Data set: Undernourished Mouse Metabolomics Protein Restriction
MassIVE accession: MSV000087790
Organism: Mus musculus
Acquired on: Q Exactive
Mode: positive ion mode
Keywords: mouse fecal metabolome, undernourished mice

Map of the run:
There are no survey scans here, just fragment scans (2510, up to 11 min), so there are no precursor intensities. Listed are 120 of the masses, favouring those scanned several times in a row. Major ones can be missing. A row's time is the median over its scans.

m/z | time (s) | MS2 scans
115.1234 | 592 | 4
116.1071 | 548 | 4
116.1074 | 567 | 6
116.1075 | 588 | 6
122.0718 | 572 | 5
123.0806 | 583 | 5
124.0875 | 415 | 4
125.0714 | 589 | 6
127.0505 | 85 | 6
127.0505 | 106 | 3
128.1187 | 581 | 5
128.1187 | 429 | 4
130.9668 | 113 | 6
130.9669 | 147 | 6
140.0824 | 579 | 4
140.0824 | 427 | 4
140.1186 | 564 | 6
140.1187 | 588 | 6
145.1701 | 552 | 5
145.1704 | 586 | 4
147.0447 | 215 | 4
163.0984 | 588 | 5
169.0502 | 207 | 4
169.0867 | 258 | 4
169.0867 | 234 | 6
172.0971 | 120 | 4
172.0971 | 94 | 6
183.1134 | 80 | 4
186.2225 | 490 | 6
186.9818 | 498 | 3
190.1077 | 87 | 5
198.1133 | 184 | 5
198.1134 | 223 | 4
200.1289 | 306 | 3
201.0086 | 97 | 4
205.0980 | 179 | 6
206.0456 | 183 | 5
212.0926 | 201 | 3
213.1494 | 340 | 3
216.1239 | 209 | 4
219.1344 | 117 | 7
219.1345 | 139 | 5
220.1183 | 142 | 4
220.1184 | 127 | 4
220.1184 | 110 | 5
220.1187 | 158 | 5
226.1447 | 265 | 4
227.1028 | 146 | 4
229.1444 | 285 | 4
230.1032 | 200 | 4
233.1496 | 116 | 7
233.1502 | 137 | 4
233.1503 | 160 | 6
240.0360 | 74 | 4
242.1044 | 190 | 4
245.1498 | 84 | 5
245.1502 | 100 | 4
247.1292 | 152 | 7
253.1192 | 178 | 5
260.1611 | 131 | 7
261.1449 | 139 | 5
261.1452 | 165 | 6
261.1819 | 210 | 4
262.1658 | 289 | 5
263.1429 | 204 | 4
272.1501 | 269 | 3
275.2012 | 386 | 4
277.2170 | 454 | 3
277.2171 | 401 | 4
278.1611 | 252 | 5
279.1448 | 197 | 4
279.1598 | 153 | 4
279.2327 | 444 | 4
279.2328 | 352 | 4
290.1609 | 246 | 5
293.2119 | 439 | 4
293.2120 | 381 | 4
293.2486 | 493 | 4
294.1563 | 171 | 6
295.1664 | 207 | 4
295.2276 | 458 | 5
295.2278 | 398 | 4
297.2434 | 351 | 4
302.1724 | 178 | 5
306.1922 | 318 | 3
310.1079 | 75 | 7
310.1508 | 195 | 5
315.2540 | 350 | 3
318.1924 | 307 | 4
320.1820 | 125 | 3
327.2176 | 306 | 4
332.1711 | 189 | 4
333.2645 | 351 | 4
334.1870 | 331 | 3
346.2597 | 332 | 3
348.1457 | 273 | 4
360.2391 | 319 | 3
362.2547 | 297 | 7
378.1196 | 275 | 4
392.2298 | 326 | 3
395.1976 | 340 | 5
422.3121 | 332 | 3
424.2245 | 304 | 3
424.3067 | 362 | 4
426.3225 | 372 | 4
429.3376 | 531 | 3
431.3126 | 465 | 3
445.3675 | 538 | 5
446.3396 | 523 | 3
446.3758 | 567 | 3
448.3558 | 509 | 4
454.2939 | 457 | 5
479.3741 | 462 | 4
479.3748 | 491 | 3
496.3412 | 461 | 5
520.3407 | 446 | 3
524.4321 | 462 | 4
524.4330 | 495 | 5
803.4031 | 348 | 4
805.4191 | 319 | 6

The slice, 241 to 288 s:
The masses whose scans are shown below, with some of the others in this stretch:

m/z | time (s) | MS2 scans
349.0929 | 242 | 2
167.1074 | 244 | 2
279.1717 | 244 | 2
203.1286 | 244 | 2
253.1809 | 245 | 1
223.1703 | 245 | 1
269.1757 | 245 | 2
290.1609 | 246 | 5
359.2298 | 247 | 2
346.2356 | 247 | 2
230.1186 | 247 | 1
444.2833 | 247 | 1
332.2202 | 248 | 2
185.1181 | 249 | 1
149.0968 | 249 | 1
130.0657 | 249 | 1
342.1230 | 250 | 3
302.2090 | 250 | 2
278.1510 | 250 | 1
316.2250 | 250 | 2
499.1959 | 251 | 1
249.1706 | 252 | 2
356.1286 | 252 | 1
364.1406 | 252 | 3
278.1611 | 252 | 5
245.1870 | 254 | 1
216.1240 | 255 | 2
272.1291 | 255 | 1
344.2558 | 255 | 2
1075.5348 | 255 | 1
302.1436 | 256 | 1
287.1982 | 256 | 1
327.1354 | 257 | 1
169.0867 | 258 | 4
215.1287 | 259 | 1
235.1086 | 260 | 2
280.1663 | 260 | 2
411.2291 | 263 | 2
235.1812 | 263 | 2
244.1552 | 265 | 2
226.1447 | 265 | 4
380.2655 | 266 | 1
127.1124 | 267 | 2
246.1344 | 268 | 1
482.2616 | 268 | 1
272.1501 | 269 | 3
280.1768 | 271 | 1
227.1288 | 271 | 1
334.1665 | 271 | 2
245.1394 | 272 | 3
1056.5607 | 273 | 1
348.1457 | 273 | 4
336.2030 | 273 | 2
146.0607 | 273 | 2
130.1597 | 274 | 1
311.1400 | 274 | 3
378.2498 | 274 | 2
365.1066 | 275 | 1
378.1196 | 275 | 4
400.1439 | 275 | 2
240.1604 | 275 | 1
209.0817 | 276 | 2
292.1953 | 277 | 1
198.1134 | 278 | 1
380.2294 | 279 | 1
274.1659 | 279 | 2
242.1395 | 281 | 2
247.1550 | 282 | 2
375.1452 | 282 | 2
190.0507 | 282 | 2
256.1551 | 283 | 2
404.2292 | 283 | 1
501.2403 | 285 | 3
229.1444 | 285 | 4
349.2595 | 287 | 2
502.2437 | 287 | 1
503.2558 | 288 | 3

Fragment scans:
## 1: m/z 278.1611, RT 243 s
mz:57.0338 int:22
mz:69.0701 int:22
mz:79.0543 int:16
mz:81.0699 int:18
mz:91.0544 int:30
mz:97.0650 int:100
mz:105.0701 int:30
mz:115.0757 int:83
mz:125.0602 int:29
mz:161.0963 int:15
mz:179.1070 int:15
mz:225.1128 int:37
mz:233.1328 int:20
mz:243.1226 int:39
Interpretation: C12H24NO6+; most likely C12H20O6 as [M+NH4]+. No structure assigned.
Assigned peaks: 243.1226: C12H19O5+ (loss of H2O + NH3); 225.1128: C12H17O4+ (loss of 2 H2O + NH3); 179.1070: C11H15O2+; 161.0963: C11H13O+; 125.0602: C7H9O2+; 115.0757: C6H11O2+; 105.0701: C8H9+; 97.0650: C6H9O+; 91.0544: C7H7+; 81.0699: C6H9+; 79.0543: C6H7+; 69.0701: C5H9+; 57.0338: C3H5O+

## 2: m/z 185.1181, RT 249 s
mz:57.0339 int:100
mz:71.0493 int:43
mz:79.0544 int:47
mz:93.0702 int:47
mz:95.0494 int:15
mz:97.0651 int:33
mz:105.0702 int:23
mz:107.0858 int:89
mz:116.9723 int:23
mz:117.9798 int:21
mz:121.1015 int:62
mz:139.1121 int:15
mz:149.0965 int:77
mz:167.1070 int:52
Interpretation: Composition C10H17O3+; not identified further.
Assigned peaks: 167.1070: C10H15O2+ (loss of H2O); 149.0965: C10H13O+ (loss of 2 H2O); 139.1121: C9H15O+ (loss of CH2O2); 121.1015: C9H13+ (loss of CH2O2 + H2O); 107.0858: C8H11+ (loss of C2H6O3); 105.0702: C8H9+; 97.0651: C6H9O+ (loss of C4H8O2); 95.0494: C6H7O+ (loss of C4H10O2); 93.0702: C7H9+ (loss of C3H8O3); 79.0544: C6H7+; 71.0493: C4H7O+; 57.0339: C3H5O+

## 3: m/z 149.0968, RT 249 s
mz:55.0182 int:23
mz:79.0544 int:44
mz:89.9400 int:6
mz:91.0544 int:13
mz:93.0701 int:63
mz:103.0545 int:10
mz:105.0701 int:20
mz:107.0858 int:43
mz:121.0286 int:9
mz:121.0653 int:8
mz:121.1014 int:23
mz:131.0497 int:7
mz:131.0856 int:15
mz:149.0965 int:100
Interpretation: Composition C10H13O+; not identified further.
Assigned peaks: 149.0965: precursor; 131.0856: C10H11+ (loss of H2O); 121.1014: C9H13+ (loss of CO); 121.0653: C8H9O+ (loss of C2H4); 107.0858: C8H11+ (loss of C2H2O); 105.0701: C8H9+ (loss of C2H4O); 103.0545: C8H7+ (loss of C2H6O); 93.0701: C7H9+ (loss of C3H4O); 91.0544: C7H7+ (loss of C3H6O); 79.0544: C6H7+ (loss of C4H6O); 55.0182: C3H3O+ (loss of C7H10)

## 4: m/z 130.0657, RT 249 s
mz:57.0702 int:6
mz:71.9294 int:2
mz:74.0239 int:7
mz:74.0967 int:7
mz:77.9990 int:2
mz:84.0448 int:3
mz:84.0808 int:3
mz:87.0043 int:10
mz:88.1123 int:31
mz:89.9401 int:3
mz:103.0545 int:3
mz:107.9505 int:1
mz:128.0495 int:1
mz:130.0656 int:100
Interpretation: Tentative composition C9H8N+. The call may need more than this one scan.

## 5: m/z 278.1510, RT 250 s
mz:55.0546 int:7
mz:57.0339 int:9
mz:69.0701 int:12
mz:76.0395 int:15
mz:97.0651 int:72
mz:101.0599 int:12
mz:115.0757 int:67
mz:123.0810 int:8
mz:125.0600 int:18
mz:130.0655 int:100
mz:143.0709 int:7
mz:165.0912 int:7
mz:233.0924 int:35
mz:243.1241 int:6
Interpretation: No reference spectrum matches. Formula candidates: C14H20N3O3+, score 0.74. Top candidate: [M+H]+ of C14H19N3O3. Under C14H20N3O3+: fragment formulas: 233.0924 C12H13N2O3+, 165.0912 C10H13O2+, 143.0709 C7H11O3+, 130.0655 C9H8N+, 125.0600 C7H9O2+, 123.0810 C8H11O+, 115.0757 C6H11O2+, 101.0599 C5H9O2+, 97.0651 C6H9O+, 76.0395 C2H6NO2+, 69.0701 C5H9+, 57.0339 C3H5O+, 55.0546 C4H7+. Precursor loses C2H7N to 233.0924.

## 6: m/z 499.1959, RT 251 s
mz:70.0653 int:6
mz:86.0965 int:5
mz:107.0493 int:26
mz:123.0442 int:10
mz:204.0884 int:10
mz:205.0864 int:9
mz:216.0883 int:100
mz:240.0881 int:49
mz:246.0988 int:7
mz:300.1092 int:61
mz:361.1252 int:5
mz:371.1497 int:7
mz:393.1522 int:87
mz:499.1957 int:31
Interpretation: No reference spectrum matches. No confident formula. Fragments with one fitting formula: 123.0442 C7H7O2+, 107.0493 C7H7O+, 86.0965 C5H12N+, 70.0653 C4H8N+.

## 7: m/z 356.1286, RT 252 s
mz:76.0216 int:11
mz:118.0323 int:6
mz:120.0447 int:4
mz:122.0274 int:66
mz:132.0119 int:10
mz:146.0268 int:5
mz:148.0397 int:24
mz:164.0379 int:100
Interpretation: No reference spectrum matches. Formula candidates: C15H22N3O5S+, score 0.45.

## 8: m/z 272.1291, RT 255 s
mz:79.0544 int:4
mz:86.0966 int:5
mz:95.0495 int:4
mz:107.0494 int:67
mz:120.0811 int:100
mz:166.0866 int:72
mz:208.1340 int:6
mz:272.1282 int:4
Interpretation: [M+H]+ of C16H17NO3; a weak lead is 2-[(2-hydroxyphenyl)methylamino]-3-phenylpropanoic acid, O=C(O)C(Cc1ccccc1)NCc1ccccc1O or something close to it.
Assigned peaks: 272.1282: precursor; 166.0866: C9H12NO2+; 120.0811: C8H10N+; 107.0494: C7H7O+; 95.0495: C6H7O+; 86.0966: C5H12N+; 79.0544: C6H7+
Structure candidates for C16H17NO3 [M+H]+, most likely first: 2-[(2-hydroxyphenyl)methylamino]-3-phenylpropanoic acid, O=C(O)C(Cc1ccccc1)NCc1ccccc1O 19%; 2-[(4-hydroxyphenyl)methylamino]-3-phenylpropanoic acid, O=C(O)C(Cc1ccccc1)NCc1ccc(O)cc1 3%; other 78%

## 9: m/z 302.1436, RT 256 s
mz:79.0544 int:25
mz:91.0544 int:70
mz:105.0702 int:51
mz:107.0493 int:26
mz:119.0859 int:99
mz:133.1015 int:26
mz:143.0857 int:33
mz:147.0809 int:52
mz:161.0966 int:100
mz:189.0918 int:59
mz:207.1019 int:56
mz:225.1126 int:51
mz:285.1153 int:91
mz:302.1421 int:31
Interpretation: C14H24NO4S+; most likely C14H20O4S as [M+NH4]+. No structure assigned.
Assigned peaks: 302.1421: precursor; 285.1153: C14H21O4S+ (loss of NH3); 225.1126: C12H17O4+ (loss of C2H7NS); 207.1019: C12H15O3+; 189.0918: C12H13O2+; 161.0966: C11H13O+; 147.0809: C10H11O+; 143.0857: C11H11+; 133.1015: C10H13+; 119.0859: C9H11+; 107.0493: C7H7O+; 105.0702: C8H9+; 91.0544: C7H7+; 79.0544: C6H7+

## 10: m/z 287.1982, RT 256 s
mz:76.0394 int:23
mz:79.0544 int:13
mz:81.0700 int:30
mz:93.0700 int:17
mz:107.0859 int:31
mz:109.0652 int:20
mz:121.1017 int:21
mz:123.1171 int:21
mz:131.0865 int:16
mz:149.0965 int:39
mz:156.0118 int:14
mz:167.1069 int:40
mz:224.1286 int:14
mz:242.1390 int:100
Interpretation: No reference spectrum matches. Formula candidates: C14H27N2O4+, score 0.28. Precursor loses C2H7N to 242.1390. Fragments with one fitting formula: 149.0965 C10H13O+, 123.1171 C9H15+, 121.1017 C9H13+, 109.0652 C7H9O+, 107.0859 C8H11+, 93.0700 C7H9+, 81.0700 C6H9+, 79.0544 C6H7+, 76.0394 C2H6NO2+.

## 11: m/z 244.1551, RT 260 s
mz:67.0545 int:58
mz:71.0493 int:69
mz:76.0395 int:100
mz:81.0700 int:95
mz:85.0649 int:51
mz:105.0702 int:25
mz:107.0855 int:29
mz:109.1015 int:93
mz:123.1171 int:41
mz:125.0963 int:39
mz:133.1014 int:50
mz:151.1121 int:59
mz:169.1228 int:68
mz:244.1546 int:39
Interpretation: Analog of FA 11:1 amide of glycine; mass difference +1.9793, +O -CH2. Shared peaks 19, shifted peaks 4. Likely C12H21NO4, observed as [M+H]+. The scaffold is a hypothesis.
Assigned peaks: 244.1546: precursor; 169.1228: C10H17O2+ (loss of C2H5NO2); 151.1121: C10H15O+ (loss of C2H7NO3); 125.0963: C8H13O+; 123.1171: C9H15+; 109.1015: C8H13+; 107.0855: C8H11+; 105.0702: C8H9+; 85.0649: C5H9O+; 81.0700: C6H9+; 76.0395: C2H6NO2+; 71.0493: C4H7O+; 67.0545: C5H7+

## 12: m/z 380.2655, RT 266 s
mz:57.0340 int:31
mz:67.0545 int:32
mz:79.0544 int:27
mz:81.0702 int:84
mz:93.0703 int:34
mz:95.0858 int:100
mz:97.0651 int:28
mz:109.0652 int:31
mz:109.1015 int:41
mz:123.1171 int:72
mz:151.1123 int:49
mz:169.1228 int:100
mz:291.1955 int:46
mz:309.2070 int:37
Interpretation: Tentative composition C18H38NO7+.
Assigned peaks: 309.2070: C18H29O4+; 291.1955: C18H27O3+; 169.1228: C10H17O2+; 151.1123: C10H15O+; 123.1171: C9H15+; 109.1015: C8H13+; 109.0652: C7H9O+; 97.0651: C6H9O+; 95.0858: C7H11+; 93.0703: C7H9+; 81.0702: C6H9+; 79.0544: C6H7+; 67.0545: C5H7+; 57.0340: C3H5O+

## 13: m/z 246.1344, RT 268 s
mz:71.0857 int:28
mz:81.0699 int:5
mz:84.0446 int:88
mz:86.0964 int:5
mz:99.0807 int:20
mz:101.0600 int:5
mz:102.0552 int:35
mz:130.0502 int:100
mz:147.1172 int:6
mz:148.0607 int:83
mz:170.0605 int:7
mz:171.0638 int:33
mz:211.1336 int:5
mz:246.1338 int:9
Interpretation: [M+H]+ of C11H19NO5; best candidate, uncertain: Glu-C6:0, CCCCCC(=O)NC(CCC(=O)O)C(=O)O.
Assigned peaks: 246.1338: precursor; 148.0607: C5H10NO4+ (loss of C6H10O); 130.0502: C5H8NO3+; 102.0552: C4H8NO2+; 101.0600: C5H9O2+; 99.0807: C6H11O+; 86.0964: C5H12N+; 84.0446: C4H6NO+; 81.0699: C6H9+; 71.0857: C5H11+
Structure candidates for C11H19NO5 [M+H]+, most likely first: Glu-C6:0, CCCCCC(=O)NC(CCC(=O)O)C(=O)O 50%; 2-(3-methylpentanoylamino)pentanedioic acid, CCC(C)CC(=O)NC(CCC(=O)O)C(=O)O 4%; other 46%

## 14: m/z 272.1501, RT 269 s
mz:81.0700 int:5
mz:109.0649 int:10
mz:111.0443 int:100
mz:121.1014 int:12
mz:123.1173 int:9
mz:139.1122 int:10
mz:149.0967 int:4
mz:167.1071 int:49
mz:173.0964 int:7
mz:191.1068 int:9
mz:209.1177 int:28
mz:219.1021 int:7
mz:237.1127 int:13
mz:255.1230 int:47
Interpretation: C13H22NO5+; most likely C13H18O5 as [M+NH4]+. No structure assigned.
Assigned peaks: 255.1230: C13H19O5+ (loss of NH3); 237.1127: C13H17O4+ (loss of H2O + NH3); 219.1021: C13H15O3+ (loss of 2 H2O + NH3); 209.1177: C12H17O3+ (loss of CH5NO2); 191.1068: C12H15O2+; 173.0964: C12H13O+; 167.1071: C10H15O2+; 149.0967: C10H13O+; 139.1122: C9H15O+; 123.1173: C9H15+; 121.1014: C9H13+; 111.0443: C6H7O2+; 109.0649: C7H9O+; 81.0700: C6H9+

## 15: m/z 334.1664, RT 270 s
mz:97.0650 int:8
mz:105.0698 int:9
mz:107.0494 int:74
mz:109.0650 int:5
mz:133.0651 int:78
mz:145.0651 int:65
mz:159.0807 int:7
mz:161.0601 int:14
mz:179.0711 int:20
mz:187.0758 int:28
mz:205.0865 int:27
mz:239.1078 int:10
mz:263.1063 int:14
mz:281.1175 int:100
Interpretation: C18H24NO5+; most likely C18H20O5 as [M+NH4]+. No structure assigned.
Assigned peaks: 281.1175: C18H17O3+ (loss of 2 H2O + NH3); 263.1063: C18H15O2+; 239.1078: C16H15O2+; 205.0865: C12H13O3+; 187.0758: C12H11O2+; 179.0711: C10H11O3+; 161.0601: C10H9O2+; 159.0807: C11H11O+; 145.0651: C10H9O+; 133.0651: C9H9O+; 109.0650: C7H9O+; 107.0494: C7H7O+; 105.0698: C8H9+; 97.0650: C6H9O+

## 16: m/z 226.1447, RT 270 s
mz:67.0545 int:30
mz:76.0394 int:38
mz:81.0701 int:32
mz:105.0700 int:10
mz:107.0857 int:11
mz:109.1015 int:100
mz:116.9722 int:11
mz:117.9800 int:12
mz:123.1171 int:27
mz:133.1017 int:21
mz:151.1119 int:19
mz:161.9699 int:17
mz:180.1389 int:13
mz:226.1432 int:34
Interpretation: Elutes with scan 11, and the two masses fit one molecule, C12H21NO4, as [M+H]+ there and [M+H-H2O]+ here. The ion is then C12H20NO3+.
Assigned peaks: 226.1432: precursor; 180.1389: C11H18NO+ (loss of CH2O2); 151.1119: C10H15O+ (loss of C2H5NO2); 133.1017: C10H13+ (loss of C2H7NO3); 123.1171: C9H15+; 109.1015: C8H13+; 107.0857: C8H11+; 105.0700: C8H9+; 81.0701: C6H9+; 76.0394: C2H6NO2+; 67.0545: C5H7+

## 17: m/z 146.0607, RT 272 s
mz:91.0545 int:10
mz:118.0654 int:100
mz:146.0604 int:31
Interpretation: Composition C9H8NO+; not identified further.
Assigned peaks: 146.0604: precursor; 118.0654: C8H8N+ (loss of CO); 91.0545: C7H7+ (loss of C2HNO)

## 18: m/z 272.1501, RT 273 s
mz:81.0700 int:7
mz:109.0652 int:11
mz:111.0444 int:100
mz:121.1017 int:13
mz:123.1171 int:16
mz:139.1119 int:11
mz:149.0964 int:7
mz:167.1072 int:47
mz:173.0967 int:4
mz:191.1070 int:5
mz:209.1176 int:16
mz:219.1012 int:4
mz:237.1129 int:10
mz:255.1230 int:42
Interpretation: C13H22NO5+; most likely C13H18O5 as [M+NH4]+. No structure assigned.
Assigned peaks: 255.1230: C13H19O5+ (loss of NH3); 237.1129: C13H17O4+ (loss of H2O + NH3); 219.1012: C13H15O3+ (loss of 2 H2O + NH3); 209.1176: C12H17O3+ (loss of CH5NO2); 191.1070: C12H15O2+; 173.0967: C12H13O+; 167.1072: C10H15O2+; 149.0964: C10H13O+; 139.1119: C9H15O+; 123.1171: C9H15+; 121.1017: C9H13+; 111.0444: C6H7O2+; 109.0652: C7H9O+; 81.0700: C6H9+

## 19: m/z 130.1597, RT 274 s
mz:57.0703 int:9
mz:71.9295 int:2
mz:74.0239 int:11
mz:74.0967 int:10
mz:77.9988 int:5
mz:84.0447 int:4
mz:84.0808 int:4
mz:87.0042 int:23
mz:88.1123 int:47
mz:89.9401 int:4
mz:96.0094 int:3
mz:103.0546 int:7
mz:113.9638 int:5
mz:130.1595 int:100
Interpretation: Composition C8H20N+; not identified further.
Assigned peaks: 130.1595: precursor; 88.1123: C5H14N+ (loss of C3H6); 74.0967: C4H12N+ (loss of C4H8); 57.0703: C4H9+ (loss of C4H11N)

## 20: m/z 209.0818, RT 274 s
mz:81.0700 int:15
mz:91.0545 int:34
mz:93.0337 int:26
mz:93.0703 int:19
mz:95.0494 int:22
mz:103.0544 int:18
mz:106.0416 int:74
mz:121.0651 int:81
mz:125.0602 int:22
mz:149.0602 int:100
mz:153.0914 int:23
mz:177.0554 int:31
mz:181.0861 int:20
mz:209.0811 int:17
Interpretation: Composition C11H13O4+; not identified further.
Assigned peaks: 209.0811: precursor; 181.0861: C10H13O3+ (loss of CO); 177.0554: C10H9O3+ (loss of CH4O); 153.0914: C9H13O2+ (loss of C2O2); 149.0602: C9H9O2+ (loss of C2H4O2); 125.0602: C7H9O2+ (loss of C4H4O2); 121.0651: C8H9O+ (loss of C3H4O3); 106.0416: C7H6O+•; 103.0544: C8H7+; 95.0494: C6H7O+; 93.0703: C7H9+; 93.0337: C6H5O+; 91.0545: C7H7+; 81.0700: C6H9+

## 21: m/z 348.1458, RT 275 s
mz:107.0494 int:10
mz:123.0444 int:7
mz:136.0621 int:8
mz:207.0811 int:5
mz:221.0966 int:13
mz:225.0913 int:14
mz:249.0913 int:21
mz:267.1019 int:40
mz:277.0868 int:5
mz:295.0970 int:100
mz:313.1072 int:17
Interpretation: C18H22NO6+; most likely C18H18O6 as [M+NH4]+. No structure assigned.
Assigned peaks: 313.1072: C18H17O5+ (loss of H2O + NH3); 295.0970: C18H15O4+ (loss of 2 H2O + NH3); 277.0868: C18H13O3+; 267.1019: C17H15O3+; 249.0913: C17H13O2+; 225.0913: C15H13O2+; 221.0966: C16H13O+; 207.0811: C15H11O+; 123.0444: C7H7O2+; 107.0494: C7H7O+
Structure candidates for C18H18O6 [M+NH4]+, most likely first: O=C(O)CCc1ccc(O)c(-c2cc(CCC(=O)O)ccc2O)c1 9%; 2,2-bis(3-hydroxyphenyl)hexanedioic acid, O=C(O)CCCC(C(=O)O)(c1cccc(O)c1)c1cccc(O)c1 4%; O=C(O)CCc1cccc(O)c1-c1c(O)cccc1CCC(=O)O (in silico) 3%; other 84%

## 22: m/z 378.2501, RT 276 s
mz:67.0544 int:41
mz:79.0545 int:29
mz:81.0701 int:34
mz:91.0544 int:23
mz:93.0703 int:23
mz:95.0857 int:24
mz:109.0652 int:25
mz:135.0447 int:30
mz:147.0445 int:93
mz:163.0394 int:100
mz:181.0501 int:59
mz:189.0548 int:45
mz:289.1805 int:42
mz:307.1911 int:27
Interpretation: C18H36NO7+; most likely C18H32O7 as [M+NH4]+. No structure assigned.
Assigned peaks: 307.1911: C18H27O4+; 289.1805: C18H25O3+; 189.0548: C11H9O3+; 181.0501: C9H9O4+; 163.0394: C9H7O3+; 147.0445: C9H7O2+; 135.0447: C8H7O2+; 109.0652: C7H9O+; 95.0857: C7H11+; 93.0703: C7H9+; 91.0544: C7H7+; 81.0701: C6H9+; 79.0545: C6H7+; 67.0544: C5H7+

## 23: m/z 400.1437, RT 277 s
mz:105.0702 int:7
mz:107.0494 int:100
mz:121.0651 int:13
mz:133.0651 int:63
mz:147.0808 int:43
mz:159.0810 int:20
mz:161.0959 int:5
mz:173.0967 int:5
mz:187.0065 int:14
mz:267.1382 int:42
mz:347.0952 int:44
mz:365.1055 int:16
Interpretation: C18H26NO7S+; most likely C18H22O7S as [M+NH4]+. No structure assigned.
Assigned peaks: 365.1055: C18H21O6S+ (loss of H2O + NH3); 347.0952: C18H19O5S+ (loss of 2 H2O + NH3); 187.0065: C7H7O4S+; 173.0967: C12H13O+; 161.0959: C11H13O+; 159.0810: C11H11O+; 147.0808: C10H11O+; 133.0651: C9H9O+; 121.0651: C8H9O+; 107.0494: C7H7O+; 105.0702: C8H9+
Structure candidates for C18H22O7S [M+NH4]+, most likely first: Enterodiol sulfate, O=S(=O)(O)Oc1cccc(CC(CO)C(CO)Cc2cccc(O)c2)c1 45%; other 55%

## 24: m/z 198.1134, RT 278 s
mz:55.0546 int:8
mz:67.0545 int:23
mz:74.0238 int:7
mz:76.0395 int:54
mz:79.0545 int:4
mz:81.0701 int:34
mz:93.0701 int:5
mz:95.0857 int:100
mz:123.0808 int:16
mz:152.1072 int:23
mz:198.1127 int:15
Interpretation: Composition C10H16NO3+; not identified further. Class: Carboxylic acids and derivatives.
Assigned peaks: 198.1127: precursor; 152.1072: C9H14NO+ (loss of CH2O2); 123.0808: C8H11O+ (loss of C2H5NO2); 95.0857: C7H11+; 93.0701: C7H9+; 81.0701: C6H9+; 79.0545: C6H7+; 76.0395: C2H6NO2+; 74.0238: C2H4NO2+; 67.0545: C5H7+; 55.0546: C4H7+

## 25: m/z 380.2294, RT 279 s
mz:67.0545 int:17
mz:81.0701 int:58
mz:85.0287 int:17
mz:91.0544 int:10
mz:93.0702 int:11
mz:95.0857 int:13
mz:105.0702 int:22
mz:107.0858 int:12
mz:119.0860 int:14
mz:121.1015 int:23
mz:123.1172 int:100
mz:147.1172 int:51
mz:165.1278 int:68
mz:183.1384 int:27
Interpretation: C17H34NO8+; most likely C17H30O8 as [M+NH4]+. No structure assigned.
Assigned peaks: 183.1384: C11H19O2+; 165.1278: C11H17O+; 147.1172: C11H15+; 123.1172: C9H15+; 121.1015: C9H13+; 119.0860: C9H11+; 107.0858: C8H11+; 105.0702: C8H9+; 95.0857: C7H11+; 93.0702: C7H9+; 91.0544: C7H7+; 85.0287: C4H5O2+; 81.0701: C6H9+; 67.0545: C5H7+

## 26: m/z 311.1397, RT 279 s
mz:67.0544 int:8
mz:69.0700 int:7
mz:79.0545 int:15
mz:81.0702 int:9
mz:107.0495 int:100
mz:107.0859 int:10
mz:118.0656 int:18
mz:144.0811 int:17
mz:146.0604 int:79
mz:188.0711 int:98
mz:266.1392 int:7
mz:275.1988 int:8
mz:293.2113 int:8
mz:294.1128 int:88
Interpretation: Composition C18H19N2O3+; not identified further.
Assigned peaks: 294.1128: C18H16NO3+ (loss of NH3); 188.0711: C11H10NO2+; 146.0604: C9H8NO+; 144.0811: C10H10N+; 118.0656: C8H8N+; 107.0859: C8H11+; 107.0495: C7H7O+; 81.0702: C6H9+; 79.0545: C6H7+; 69.0700: C5H9+; 67.0544: C5H7+

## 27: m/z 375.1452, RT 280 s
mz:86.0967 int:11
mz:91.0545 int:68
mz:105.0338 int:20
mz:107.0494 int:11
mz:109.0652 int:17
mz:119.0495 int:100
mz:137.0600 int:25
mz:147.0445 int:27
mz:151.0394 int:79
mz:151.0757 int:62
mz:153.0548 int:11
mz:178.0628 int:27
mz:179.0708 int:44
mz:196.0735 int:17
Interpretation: Best formula C20H22O7 as [M+H]+; not identified further.
Assigned peaks: 196.0735: C10H12O4+•; 179.0708: C10H11O3+; 178.0628: C10H10O3+•; 153.0548: C8H9O3+; 151.0757: C9H11O2+; 151.0394: C8H7O3+; 147.0445: C9H7O2+; 137.0600: C8H9O2+; 119.0495: C8H7O+; 109.0652: C7H9O+; 107.0494: C7H7O+; 105.0338: C7H5O+; 91.0545: C7H7+

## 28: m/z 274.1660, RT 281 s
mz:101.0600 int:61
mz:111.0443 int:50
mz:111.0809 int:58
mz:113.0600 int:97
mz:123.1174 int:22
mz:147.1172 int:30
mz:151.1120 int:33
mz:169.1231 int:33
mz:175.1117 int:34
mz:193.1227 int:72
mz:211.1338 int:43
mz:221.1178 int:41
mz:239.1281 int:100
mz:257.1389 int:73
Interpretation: Composition C13H24NO5+; not identified further.
Assigned peaks: 257.1389: C13H21O5+ (loss of NH3); 239.1281: C13H19O4+ (loss of H2O + NH3); 221.1178: C13H17O3+ (loss of 2 H2O + NH3); 211.1338: C12H19O3+ (loss of CH5NO2); 193.1227: C12H17O2+; 175.1117: C12H15O+; 169.1231: C10H17O2+; 151.1120: C10H15O+; 147.1172: C11H15+; 123.1174: C9H15+; 113.0600: C6H9O2+; 111.0809: C7H11O+; 111.0443: C6H7O2+; 101.0600: C5H9O2+

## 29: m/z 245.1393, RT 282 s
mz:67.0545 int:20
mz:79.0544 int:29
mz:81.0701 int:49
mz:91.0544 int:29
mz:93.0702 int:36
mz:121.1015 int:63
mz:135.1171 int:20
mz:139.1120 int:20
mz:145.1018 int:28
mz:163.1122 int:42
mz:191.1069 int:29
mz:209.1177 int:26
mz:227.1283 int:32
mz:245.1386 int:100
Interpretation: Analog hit: Decarestrictine D | CC1CC(O)C=CC(O)C(O)CC(=O)O1 | [M+H]+ | delta +28.0313 | +C2H4. (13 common, 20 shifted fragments) Ion C12H21O5+, neutral C12H20O5. Treat the relationship as a lead only.
Assigned peaks: 245.1386: precursor; 209.1177: C12H17O3+ (loss of 2 H2O); 191.1069: C12H15O2+ (loss of 3 H2O); 163.1122: C11H15O+; 145.1018: C11H13+; 139.1120: C9H15O+; 135.1171: C10H15+; 121.1015: C9H13+; 93.0702: C7H9+; 91.0544: C7H7+; 81.0701: C6H9+; 79.0544: C6H7+; 67.0545: C5H7+

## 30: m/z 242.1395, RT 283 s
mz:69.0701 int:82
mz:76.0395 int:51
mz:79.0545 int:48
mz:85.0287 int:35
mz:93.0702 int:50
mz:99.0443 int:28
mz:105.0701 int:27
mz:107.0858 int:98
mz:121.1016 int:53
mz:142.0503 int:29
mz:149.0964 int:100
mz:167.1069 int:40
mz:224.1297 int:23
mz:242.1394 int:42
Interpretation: Composition C12H20NO4+; not identified further. Class: Carboxylic acids and derivatives.
Assigned peaks: 242.1394: precursor; 167.1069: C10H15O2+ (loss of C2H5NO2); 149.0964: C10H13O+ (loss of C2H7NO3); 142.0503: C6H8NO3+; 121.1016: C9H13+; 107.0858: C8H11+; 105.0701: C8H9+; 99.0443: C5H7O2+; 93.0702: C7H9+; 85.0287: C4H5O2+; 79.0545: C6H7+; 76.0395: C2H6NO2+; 69.0701: C5H9+

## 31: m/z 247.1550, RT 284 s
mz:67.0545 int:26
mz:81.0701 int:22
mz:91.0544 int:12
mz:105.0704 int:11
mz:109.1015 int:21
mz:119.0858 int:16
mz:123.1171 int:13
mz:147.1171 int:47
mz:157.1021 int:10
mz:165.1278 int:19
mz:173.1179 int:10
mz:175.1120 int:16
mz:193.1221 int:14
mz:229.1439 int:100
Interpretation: C12H23O5+; most likely C12H22O5 as [M+H]+. No structure assigned.
Assigned peaks: 229.1439: C12H21O4+ (loss of H2O); 193.1221: C12H17O2+ (loss of 3 H2O); 175.1120: C12H15O+; 173.1179: C9H17O3+ (loss of C3H6O2); 165.1278: C11H17O+; 157.1021: C12H13+; 147.1171: C11H15+; 123.1171: C9H15+; 119.0858: C9H11+; 109.1015: C8H13+; 105.0704: C8H9+; 91.0544: C7H7+; 81.0701: C6H9+; 67.0545: C5H7+
Structure candidates for C12H22O5 [M+H]+, most likely first: 3-hydroxydodecanedioic acid, O=C(O)CCCCCCCCC(O)CC(=O)O 23%; 4-hydroxydodecanedioic acid, O=C(O)CCCCCCCC(O)CCC(=O)O (in silico) 7%; 5-hydroxydodecanedioic acid, O=C(O)CCCCCCC(O)CCCC(=O)O 5%; 6-hydroxydodecanedioic acid, O=C(O)CCCCCC(O)CCCCC(=O)O 4%; other 61%

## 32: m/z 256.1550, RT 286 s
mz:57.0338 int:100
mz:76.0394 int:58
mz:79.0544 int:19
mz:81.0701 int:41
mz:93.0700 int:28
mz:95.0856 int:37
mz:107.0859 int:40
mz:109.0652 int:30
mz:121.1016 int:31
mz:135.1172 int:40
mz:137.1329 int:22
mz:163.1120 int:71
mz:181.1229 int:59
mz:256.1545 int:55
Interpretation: Composition C13H22NO4+; not identified further.
Assigned peaks: 256.1545: precursor; 181.1229: C11H17O2+ (loss of C2H5NO2); 163.1120: C11H15O+ (loss of C2H7NO3); 137.1329: C10H17+; 135.1172: C10H15+; 121.1016: C9H13+; 109.0652: C7H9O+; 107.0859: C8H11+; 95.0856: C7H11+; 93.0700: C7H9+; 81.0701: C6H9+; 79.0544: C6H7+; 76.0394: C2H6NO2+; 57.0338: C3H5O+

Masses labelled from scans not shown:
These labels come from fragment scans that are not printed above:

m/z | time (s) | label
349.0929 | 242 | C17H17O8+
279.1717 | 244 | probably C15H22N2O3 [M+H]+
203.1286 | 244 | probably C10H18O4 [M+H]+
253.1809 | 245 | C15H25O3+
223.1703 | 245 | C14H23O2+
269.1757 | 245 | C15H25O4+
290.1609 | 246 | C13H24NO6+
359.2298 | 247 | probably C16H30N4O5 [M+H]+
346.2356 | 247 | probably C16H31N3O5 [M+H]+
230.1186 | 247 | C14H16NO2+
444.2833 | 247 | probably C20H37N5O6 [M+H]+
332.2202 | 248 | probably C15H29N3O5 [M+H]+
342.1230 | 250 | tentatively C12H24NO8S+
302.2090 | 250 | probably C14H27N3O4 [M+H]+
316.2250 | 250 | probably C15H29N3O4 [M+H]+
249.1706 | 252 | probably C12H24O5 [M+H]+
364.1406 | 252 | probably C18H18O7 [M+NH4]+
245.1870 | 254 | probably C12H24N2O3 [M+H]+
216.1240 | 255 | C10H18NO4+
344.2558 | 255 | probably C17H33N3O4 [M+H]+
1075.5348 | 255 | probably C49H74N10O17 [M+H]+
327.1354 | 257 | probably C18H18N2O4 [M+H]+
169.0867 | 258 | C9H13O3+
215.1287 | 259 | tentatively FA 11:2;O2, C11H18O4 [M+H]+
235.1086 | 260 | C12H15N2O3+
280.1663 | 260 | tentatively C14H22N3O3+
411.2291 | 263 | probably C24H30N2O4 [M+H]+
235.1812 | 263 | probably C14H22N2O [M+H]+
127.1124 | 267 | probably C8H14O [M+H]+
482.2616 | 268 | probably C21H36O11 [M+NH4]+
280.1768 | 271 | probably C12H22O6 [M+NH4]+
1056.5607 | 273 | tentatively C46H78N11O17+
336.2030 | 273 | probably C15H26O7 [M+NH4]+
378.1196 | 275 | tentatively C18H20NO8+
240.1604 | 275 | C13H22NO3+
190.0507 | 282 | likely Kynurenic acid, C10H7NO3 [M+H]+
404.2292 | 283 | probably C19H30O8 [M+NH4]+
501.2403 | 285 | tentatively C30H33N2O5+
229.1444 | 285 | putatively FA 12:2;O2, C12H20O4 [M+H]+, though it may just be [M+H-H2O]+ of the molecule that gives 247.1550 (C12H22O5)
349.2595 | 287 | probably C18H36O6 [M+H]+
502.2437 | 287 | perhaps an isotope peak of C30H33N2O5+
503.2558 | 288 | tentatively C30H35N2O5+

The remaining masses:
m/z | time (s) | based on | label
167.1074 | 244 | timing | probably [M+H-2H2O]+ of the molecule that gives 203.1286 (C10H18O4)
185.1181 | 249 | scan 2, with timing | probably [M+H-H2O]+ of the molecule that gives 203.1286 (C10H18O4)
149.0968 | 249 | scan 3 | C10H13O+
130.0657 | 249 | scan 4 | tentatively C9H8N+
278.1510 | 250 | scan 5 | unlabelled
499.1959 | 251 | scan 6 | unlabelled
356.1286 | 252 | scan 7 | unlabelled
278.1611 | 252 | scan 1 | probably C12H20O6 [M+NH4]+
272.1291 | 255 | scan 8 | tentatively 2-[(2-hydroxyphenyl)methylamino]-3-phenylpropanoic acid or an isomer, C16H17NO3 [M+H]+
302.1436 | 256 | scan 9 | probably C14H20O4S [M+NH4]+
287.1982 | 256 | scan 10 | unlabelled
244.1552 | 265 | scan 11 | probably C12H21NO4 [M+H]+
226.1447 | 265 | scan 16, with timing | probably [M+H-H2O]+ of the molecule that gives 244.1552 (C12H21NO4)
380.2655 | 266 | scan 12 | tentatively C18H38NO7+
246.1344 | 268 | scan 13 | tentatively Glu-C6:0, C11H19NO5 [M+H]+
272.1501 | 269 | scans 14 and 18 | probably C13H18O5 [M+NH4]+
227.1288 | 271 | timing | probably [M+H-H2O]+ of the molecule that gives 245.1394 (C12H20O5)
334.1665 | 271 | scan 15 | probably C18H20O5 [M+NH4]+
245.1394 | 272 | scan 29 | probably C12H20O5 [M+H]+
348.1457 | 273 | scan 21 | probably C18H18O6 [M+NH4]+
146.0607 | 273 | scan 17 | C9H8NO+
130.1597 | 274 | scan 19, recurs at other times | C8H20N+ (perhaps background, or a peak's tail)
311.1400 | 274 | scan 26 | C18H19N2O3+
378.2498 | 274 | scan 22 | probably C18H32O7 [M+NH4]+
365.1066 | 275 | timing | probably [M+H-H2O]+ of the molecule that gives 400.1439 (C18H22O7S)
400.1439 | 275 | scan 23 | probably C18H22O7S [M+NH4]+
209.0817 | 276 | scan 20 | C11H13O4+
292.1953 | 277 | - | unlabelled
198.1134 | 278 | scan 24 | C10H16NO3+
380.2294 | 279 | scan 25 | probably C17H30O8 [M+NH4]+
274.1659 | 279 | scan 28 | C13H24NO5+
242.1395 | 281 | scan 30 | C12H20NO4+
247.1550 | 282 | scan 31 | probably C12H22O5 [M+H]+
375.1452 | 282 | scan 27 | probably C20H22O7 [M+H]+
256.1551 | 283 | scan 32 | C13H22NO4+

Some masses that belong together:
- At 244 s, 3 masses probably come from one molecule, C10H18O4: 203.1286 [M+H]+, 185.1181 [M+H-H2O]+ and 167.1074 [M+H-2H2O]+.
- At 265 s, 2 masses probably come from one molecule, C12H21NO4: 244.1552 [M+H]+ and 226.1447 [M+H-H2O]+.
- At 272 s, 2 masses probably come from one molecule, C12H20O5: 245.1394 [M+H]+ and 227.1288 [M+H-H2O]+.
- At 275 s, 2 masses probably come from one molecule, C18H22O7S: 400.1439 [M+NH4]+ and 365.1066 [M+H-H2O]+.